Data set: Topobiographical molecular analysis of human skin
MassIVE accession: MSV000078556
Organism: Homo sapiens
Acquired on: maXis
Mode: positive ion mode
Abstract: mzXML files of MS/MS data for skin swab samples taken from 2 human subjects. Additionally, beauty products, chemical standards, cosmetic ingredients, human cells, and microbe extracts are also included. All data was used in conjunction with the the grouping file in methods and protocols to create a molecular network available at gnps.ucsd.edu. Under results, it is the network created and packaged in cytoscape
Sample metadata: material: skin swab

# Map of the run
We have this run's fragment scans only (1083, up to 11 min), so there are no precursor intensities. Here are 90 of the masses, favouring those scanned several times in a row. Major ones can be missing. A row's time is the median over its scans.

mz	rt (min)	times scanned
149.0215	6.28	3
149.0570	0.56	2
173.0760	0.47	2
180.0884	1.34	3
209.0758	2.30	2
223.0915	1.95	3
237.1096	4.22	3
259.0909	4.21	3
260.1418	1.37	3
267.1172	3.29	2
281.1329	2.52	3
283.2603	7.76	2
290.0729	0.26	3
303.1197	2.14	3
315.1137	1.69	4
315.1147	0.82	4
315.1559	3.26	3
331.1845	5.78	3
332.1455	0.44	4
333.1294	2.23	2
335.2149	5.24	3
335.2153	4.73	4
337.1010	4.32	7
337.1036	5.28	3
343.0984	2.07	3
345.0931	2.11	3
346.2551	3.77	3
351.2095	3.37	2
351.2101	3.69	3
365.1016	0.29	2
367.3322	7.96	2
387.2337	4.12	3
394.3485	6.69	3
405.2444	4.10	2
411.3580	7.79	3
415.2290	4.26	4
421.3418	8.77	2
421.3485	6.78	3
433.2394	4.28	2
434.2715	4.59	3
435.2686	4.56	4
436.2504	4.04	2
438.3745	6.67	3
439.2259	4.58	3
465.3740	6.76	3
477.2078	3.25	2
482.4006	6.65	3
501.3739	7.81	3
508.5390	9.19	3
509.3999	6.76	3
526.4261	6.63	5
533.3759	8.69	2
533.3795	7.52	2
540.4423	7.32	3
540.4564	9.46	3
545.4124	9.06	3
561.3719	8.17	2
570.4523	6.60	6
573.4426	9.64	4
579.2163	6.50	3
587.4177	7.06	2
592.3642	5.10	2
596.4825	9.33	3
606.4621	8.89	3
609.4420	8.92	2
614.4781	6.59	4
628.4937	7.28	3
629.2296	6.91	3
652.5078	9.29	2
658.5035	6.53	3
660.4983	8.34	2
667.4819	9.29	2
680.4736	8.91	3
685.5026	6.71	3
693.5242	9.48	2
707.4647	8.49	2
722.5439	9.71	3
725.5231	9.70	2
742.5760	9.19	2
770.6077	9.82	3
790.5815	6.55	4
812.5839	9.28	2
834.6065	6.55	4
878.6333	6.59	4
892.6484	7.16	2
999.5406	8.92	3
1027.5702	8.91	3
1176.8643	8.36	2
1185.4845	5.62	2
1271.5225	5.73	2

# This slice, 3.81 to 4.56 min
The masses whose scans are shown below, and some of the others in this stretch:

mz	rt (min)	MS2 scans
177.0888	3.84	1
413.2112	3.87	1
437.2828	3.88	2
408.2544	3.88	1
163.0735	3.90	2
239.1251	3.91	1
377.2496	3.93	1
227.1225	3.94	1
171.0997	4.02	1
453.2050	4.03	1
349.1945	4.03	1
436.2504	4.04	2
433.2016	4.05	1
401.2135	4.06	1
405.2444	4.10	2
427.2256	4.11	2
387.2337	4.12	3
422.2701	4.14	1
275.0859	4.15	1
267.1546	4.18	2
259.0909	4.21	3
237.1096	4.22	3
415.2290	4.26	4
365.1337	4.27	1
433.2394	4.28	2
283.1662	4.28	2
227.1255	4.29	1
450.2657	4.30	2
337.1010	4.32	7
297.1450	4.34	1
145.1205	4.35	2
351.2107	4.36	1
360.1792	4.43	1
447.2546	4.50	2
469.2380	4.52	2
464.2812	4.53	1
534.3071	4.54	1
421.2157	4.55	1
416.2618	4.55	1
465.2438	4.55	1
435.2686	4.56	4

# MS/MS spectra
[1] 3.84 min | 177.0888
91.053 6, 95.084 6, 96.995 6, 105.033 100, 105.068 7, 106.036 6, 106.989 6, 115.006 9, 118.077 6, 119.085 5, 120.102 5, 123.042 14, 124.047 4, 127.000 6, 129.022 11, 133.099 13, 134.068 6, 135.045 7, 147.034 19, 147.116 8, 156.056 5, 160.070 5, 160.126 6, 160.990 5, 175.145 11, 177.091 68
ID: Composition C11H13O2+; not identified further. This scan alone may not settle the call.
Annotated peaks: 91.053 C7H7+ loss of C4H6O2; 95.084 C7H11+ loss of C4H2O2; 105.033 C7H5O+ loss of C4H8O; 105.068 C8H9+ loss of C3H4O2; 119.085 C9H11+ loss of C2H2O2; 123.042 C7H7O2+ loss of C4H6; 133.099 C10H13+ loss of CO2; 135.045 C8H7O2+ loss of C3H6; 177.091 C11H13O2+ precursor

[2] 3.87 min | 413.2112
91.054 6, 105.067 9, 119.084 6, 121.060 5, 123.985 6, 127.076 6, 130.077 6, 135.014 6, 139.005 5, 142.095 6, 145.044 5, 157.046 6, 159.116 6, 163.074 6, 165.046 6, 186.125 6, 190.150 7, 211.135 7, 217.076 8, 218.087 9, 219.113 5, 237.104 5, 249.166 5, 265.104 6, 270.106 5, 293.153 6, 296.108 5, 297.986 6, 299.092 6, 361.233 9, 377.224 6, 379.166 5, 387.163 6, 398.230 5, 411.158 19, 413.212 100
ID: Best ion formula, uncertain: C19H34NaO8+. Another ion of the same compound would help confirm this.

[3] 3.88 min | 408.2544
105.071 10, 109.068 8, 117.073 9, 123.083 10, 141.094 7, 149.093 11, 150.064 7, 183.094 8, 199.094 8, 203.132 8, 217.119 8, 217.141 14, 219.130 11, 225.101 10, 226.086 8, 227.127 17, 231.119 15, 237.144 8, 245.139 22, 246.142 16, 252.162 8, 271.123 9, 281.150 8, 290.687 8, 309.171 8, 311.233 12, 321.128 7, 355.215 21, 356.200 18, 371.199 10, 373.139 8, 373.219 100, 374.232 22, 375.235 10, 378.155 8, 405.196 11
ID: Best ion formula, uncertain: C20H36F2NO5+.
Annotated peaks: 105.071 C5H10FO+; 217.119 C14H17O2+; 226.086 C8H14F2NO4+; 245.139 C12H21O5+; 311.233 C19H32FO2+ loss of CH4FNO3; 356.200 C19H28F2NO3+; 373.219 C20H31F2O4+ loss of H2O + NH3; 374.232 C19H33FNO5+ loss of CH3F

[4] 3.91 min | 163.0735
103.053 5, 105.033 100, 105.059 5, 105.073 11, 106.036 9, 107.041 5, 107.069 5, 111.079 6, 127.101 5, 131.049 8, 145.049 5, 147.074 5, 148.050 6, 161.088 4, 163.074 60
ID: Best ion formula, uncertain: C10H11O2+. This scan alone may not settle the call.
Chance of each structure: 0.27 Allyl benzoate, C=CCOC(=O)c1ccccc1 as [M+H]+; 0.08 Benzoylacetone, CC(=O)CC(=O)c1ccccc1 as [M+H]+; 0.04 3-hydroxypropyl benzoate, O=C(OCCCO)c1ccccc1 as [M+H-H2O]+; 0.61 not listed
Annotated peaks: 103.053 C8H7+ loss of C2H4O2; 105.033 C7H5O+ loss of C3H6O; 131.049 C9H7O+ loss of CH4O; 163.074 C10H11O2+ precursor

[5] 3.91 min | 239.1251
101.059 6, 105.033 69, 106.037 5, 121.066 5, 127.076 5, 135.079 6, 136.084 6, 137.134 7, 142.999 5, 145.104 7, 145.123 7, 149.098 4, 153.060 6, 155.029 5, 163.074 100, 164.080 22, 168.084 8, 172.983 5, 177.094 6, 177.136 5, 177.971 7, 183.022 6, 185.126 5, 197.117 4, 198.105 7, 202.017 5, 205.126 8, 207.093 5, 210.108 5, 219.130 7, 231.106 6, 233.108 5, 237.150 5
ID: Likely formula C13H18O4 ([M+H]+, ion C13H19O4+). Likely class: Benzene and substituted derivatives. This scan alone may not settle the call.
Chance of each structure for C13H18O4 [M+H]+: 0.16 1-(2-hydroxypropoxy)propan-2-yl benzoate, CC(O)COCC(C)OC(=O)c1ccccc1; 0.07 1-(1-hydroxypropan-2-yloxy)propan-2-yl benzoate, CC(CO)OCC(C)OC(=O)c1ccccc1; 0.07 2-(2-hydroxypropoxy)propyl benzoate, CC(O)COC(C)COC(=O)c1ccccc1; 0.05 3-(3-hydroxypropoxy)propyl benzoate, O=C(OCCCOCCCO)c1ccccc1; 0.04 2-(1-hydroxypropan-2-yloxy)propyl benzoate, CC(CO)OC(C)COC(=O)c1ccccc1; 0.61 not listed
Annotated peaks: 101.059 C5H9O2+; 105.033 C7H5O+; 121.066 C8H9O+; 127.076 C7H11O2+; 135.079 C9H11O+; 137.134 C10H17+; 163.074 C10H11O2+ loss of C3H8O2; 197.117 C11H17O3+ loss of C2H2O

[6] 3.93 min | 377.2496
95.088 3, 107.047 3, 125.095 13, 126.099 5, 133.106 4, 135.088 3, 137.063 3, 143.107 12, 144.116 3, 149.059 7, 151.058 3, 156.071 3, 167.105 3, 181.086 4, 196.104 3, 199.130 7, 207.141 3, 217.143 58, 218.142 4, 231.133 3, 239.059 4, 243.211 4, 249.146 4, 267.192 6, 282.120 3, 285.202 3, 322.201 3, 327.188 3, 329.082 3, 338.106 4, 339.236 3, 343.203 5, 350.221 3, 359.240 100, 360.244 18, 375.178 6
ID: Best ion formula, uncertain: C19H37O7+.
Annotated peaks: 125.095 C8H13O+; 143.107 C8H15O2+; 149.059 C9H9O2+; 199.130 C11H19O3+; 217.143 C11H21O4+; 243.211 C18H27+; 267.192 C16H27O3+; 359.240 C19H35O6+ loss of H2O

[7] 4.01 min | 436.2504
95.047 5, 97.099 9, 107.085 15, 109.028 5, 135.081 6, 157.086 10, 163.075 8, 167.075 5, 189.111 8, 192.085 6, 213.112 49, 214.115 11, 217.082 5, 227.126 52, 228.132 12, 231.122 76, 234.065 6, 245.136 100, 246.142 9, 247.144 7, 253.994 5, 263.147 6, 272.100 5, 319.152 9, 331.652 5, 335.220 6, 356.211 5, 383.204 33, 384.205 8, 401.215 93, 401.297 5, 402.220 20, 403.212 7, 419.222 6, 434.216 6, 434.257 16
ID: Best ion formula, uncertain: C20H38NO9+.
Annotated peaks: 95.047 C6H7O+; 97.099 C7H13+; 107.085 C8H11+; 109.028 C6H5O2+; 135.081 C9H11O+; 157.086 C8H13O3+; 163.075 C10H11O2+; 189.111 C9H17O4+; 192.085 C7H14NO5+; 213.112 C11H17O4+; 227.126 C12H19O4+; 231.122 C11H19O5+; 245.136 C12H21O5+; 263.147 C12H23O6+; 319.152 C18H23O5+; 383.204 C20H31O7+ loss of 2 H2O + NH3; 401.215 C20H33O8+ loss of H2O + NH3; 419.222 C20H35O9+ loss of NH3

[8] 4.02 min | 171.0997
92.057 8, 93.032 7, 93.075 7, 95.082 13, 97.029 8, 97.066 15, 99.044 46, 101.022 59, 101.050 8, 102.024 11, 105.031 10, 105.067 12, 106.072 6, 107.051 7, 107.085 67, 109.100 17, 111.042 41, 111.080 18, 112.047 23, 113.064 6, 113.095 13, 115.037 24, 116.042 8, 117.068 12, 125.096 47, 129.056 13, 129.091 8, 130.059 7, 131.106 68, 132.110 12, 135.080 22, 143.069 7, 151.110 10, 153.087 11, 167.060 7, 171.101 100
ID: Best ion formula, uncertain: C9H15O3+. This scan alone may not settle the call.
Annotated peaks: 93.032 C6H5O+; 97.029 C5H5O2+ loss of C4H10O; 97.066 C6H9O+ loss of C3H6O2; 99.044 C5H7O2+ loss of C4H8O; 101.022 C4H5O3+ loss of C5H10; 105.031 C7H5O+; 107.085 C8H11+ loss of CH2O2 + H2O; 109.100 C8H13+ loss of CH2O3; 111.042 C6H7O2+ loss of C3H8O; 111.080 C7H11O+ loss of C2H4O2; 113.095 C7H13O+ loss of C2H2O2; 115.037 C5H7O3+ loss of C4H8; 117.068 C9H9+ loss of 3 H2O; 125.096 C8H13O+ loss of CH2O2; 129.056 C6H9O3+ loss of C3H6; 129.091 C7H13O2+ loss of C2H2O; 135.080 C9H11O+ loss of 2 H2O; 143.069 C7H11O3+ loss of C2H4; 171.101 C9H15O3+ precursor

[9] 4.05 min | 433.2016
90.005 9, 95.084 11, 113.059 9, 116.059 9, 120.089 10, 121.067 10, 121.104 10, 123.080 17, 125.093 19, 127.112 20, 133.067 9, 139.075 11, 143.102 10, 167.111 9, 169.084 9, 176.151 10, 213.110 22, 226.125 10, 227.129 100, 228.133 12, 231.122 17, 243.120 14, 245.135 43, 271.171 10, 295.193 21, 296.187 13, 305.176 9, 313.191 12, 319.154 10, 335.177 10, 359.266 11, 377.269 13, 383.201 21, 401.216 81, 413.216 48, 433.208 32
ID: Best ion formula, uncertain: C20H33O10+. This scan alone may not settle the call.

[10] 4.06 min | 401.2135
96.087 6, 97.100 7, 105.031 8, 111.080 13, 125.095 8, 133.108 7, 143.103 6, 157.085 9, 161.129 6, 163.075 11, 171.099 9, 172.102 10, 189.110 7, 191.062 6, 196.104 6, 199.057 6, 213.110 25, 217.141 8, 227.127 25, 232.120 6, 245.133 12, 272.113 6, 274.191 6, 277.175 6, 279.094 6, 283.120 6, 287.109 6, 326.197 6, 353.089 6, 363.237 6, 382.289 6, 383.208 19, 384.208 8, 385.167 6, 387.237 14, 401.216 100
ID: [M+H]+ of C20H32O8; a weak lead is (AA-BD)2 cylic, O=C1CCCCC(=O)OCCCCOC(=O)CCCCC(=O)OCCCCO1 or something close to it. This scan alone may not settle the call.
Chance of each structure for C20H32O8 [M+H]+: 0.19 (AA-BD)2 cylic, O=C1CCCCC(=O)OCCCCOC(=O)CCCCC(=O)OCCCCO1; 0.08 1,4,13,16-tetraoxacyclotetracosane-5,12,17,24-tetrone, O=C1CCCCCCC(=O)OCCOC(=O)CCCCCCC(=O)OCCO1; 0.73 not listed
Annotated peaks: 97.100 C7H13+; 105.031 C7H5O+; 111.080 C7H11O+; 125.095 C8H13O+; 157.085 C8H13O3+; 163.075 C10H11O2+; 171.099 C9H15O3+; 189.110 C9H17O4+; 199.057 C9H11O5+; 213.110 C11H17O4+; 217.141 C11H21O4+; 227.127 C12H19O4+; 277.175 C17H25O3+; 287.109 C13H19O7+; 383.208 C20H31O7+ loss of H2O; 401.216 C20H33O8+ precursor

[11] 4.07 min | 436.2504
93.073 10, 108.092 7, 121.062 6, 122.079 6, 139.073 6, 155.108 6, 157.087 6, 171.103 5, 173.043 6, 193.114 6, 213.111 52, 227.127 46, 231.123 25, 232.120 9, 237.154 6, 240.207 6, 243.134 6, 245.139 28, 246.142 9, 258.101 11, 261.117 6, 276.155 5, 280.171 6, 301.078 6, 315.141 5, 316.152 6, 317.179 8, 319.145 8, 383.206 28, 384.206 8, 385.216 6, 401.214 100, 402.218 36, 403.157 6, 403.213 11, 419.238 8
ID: Best ion formula, uncertain: C20H38NO9+.
Annotated peaks: 121.062 C8H9O+; 139.073 C8H11O2+; 155.108 C9H15O2+; 173.043 C7H9O5+; 213.111 C11H17O4+; 227.127 C12H19O4+; 231.123 C11H19O5+; 245.139 C12H21O5+; 280.171 C12H26NO6+; 383.206 C20H31O7+ loss of 2 H2O + NH3; 401.214 C20H33O8+ loss of H2O + NH3

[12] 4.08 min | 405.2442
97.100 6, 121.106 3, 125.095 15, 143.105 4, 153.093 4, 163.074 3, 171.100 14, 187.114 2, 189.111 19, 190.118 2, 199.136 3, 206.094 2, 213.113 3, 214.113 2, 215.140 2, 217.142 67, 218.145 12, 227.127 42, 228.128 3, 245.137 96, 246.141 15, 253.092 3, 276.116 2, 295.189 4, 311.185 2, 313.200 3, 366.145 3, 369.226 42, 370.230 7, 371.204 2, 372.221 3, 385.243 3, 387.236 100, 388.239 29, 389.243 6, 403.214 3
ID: Best ion formula, uncertain: C20H37O8+.
Annotated peaks: 97.100 C7H13+; 125.095 C8H13O+; 171.100 C9H15O3+; 189.111 C9H17O4+; 217.142 C11H21O4+; 227.127 C12H19O4+; 245.137 C12H21O5+; 369.226 C20H33O6+ loss of 2 H2O; 387.236 C20H35O7+ loss of H2O

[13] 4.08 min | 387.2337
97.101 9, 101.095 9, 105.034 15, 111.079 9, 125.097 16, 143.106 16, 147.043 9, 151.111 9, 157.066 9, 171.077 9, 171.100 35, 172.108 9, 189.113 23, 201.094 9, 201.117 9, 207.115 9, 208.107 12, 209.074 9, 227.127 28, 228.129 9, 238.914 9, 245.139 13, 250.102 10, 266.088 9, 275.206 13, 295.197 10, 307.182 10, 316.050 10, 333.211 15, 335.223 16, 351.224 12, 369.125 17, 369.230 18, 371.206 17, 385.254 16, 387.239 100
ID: Best ion formula, uncertain: C20H35O7+. Another ion of the same compound would help confirm this.

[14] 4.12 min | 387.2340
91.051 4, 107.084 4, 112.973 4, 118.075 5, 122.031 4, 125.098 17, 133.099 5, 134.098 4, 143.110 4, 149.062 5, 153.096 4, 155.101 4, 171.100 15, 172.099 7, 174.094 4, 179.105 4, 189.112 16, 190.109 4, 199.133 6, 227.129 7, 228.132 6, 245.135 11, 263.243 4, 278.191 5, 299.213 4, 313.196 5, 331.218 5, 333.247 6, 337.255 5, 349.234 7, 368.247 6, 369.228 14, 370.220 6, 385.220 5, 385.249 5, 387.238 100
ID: Best ion formula, uncertain: C20H35O7+. Another ion of the same compound would help confirm this.

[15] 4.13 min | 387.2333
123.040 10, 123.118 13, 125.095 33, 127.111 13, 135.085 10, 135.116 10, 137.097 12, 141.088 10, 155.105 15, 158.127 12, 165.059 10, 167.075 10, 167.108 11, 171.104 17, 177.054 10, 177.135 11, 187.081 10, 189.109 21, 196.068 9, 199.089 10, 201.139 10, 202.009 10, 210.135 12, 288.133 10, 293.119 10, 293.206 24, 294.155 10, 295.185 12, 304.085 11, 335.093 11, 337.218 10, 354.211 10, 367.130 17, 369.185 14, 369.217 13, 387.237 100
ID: Best ion formula, uncertain: C20H35O7+. Another ion of the same compound would help confirm this.

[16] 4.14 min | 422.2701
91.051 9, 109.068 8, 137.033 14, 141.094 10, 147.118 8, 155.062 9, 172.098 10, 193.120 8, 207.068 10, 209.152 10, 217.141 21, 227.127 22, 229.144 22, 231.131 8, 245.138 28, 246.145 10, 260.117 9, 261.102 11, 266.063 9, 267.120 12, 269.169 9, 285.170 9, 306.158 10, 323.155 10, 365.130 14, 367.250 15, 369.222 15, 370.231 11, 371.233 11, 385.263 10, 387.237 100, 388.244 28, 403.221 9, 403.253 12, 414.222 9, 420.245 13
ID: Best ion formula, uncertain: C21H38F2NO5+.
Annotated peaks: 172.098 C8H14NO3+; 193.120 C12H17O2+; 245.138 C12H21O5+; 285.170 C15H25O5+; 369.222 C21H31F2O3+ loss of 2 H2O + NH3; 388.244 C20H35FNO5+ loss of CH3F

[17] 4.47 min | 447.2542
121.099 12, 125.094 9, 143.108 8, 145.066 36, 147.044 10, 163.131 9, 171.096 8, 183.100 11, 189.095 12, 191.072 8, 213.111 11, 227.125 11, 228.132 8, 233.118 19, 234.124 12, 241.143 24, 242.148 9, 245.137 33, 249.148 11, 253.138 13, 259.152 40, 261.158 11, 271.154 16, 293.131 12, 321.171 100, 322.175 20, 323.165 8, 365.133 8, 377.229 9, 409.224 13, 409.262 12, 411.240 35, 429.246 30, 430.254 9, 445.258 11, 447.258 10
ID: Best ion formula, uncertain: C22H39O9+. This scan alone may not settle the call.
Annotated peaks: 121.099 C9H13+; 125.094 C8H13O+; 147.044 C9H7O2+; 163.131 C8H19O3+; 183.100 C10H15O3+; 213.111 C11H17O4+; 227.125 C12H19O4+; 233.118 C14H17O3+; 241.143 C13H21O4+; 245.137 C12H21O5+; 259.152 C13H23O5+; 271.154 C14H23O5+; 323.165 C14H27O8+; 411.240 C22H35O7+ loss of 2 H2O; 429.246 C22H37O8+ loss of H2O; 447.258 C22H39O9+ precursor

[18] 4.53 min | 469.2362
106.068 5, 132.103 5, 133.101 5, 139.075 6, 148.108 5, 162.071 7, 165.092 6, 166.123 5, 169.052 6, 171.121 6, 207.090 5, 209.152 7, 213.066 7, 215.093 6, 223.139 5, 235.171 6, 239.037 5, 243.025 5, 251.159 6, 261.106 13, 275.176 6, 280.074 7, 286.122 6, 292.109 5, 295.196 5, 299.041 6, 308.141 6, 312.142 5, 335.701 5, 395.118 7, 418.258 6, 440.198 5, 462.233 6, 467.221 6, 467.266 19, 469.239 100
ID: Best ion formula, uncertain: C22H38NaO9+. Another ion of the same compound would help confirm this.

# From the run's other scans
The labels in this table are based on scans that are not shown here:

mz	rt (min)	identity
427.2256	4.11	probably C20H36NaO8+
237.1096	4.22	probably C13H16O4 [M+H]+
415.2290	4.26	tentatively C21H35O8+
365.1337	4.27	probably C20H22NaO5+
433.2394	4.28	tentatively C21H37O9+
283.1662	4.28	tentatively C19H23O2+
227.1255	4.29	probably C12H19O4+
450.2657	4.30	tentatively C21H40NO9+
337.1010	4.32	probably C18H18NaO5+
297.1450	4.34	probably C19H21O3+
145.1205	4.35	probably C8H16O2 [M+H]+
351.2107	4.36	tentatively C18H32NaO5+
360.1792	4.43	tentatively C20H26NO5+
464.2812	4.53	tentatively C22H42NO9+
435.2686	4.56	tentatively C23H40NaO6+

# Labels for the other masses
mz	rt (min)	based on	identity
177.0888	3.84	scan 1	probably C11H13O2+
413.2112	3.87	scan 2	tentatively C19H34NaO8+
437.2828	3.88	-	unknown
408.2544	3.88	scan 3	tentatively C20H36F2NO5+
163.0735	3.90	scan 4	tentatively C10H11O2+
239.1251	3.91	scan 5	probably C13H18O4 [M+H]+
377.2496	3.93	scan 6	tentatively C19H37O7+
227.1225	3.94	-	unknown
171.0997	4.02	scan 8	tentatively C9H15O3+
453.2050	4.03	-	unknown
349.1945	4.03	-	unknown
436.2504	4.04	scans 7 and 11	tentatively C20H38NO9+
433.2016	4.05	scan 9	tentatively C20H33O10+
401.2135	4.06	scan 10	tentatively (AA-BD)2 cylic or an isomer, C20H32O8 [M+H]+, usually a lab contaminant
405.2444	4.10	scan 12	tentatively C20H37O8+
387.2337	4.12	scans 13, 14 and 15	tentatively C20H35O7+
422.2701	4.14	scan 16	tentatively C21H38F2NO5+
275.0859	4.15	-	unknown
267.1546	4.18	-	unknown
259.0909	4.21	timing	probably [M+Na]+ of the molecule that gives 237.1096 (C13H16O4)
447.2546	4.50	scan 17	tentatively C22H39O9+
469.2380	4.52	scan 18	tentatively C22H38NaO9+
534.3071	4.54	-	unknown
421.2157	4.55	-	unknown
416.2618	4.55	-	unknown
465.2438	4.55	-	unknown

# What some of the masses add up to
- At 4.22 min, 2 masses probably come from one molecule, C13H16O4: 237.1096 [M+H]+ and 259.0909 [M+Na]+.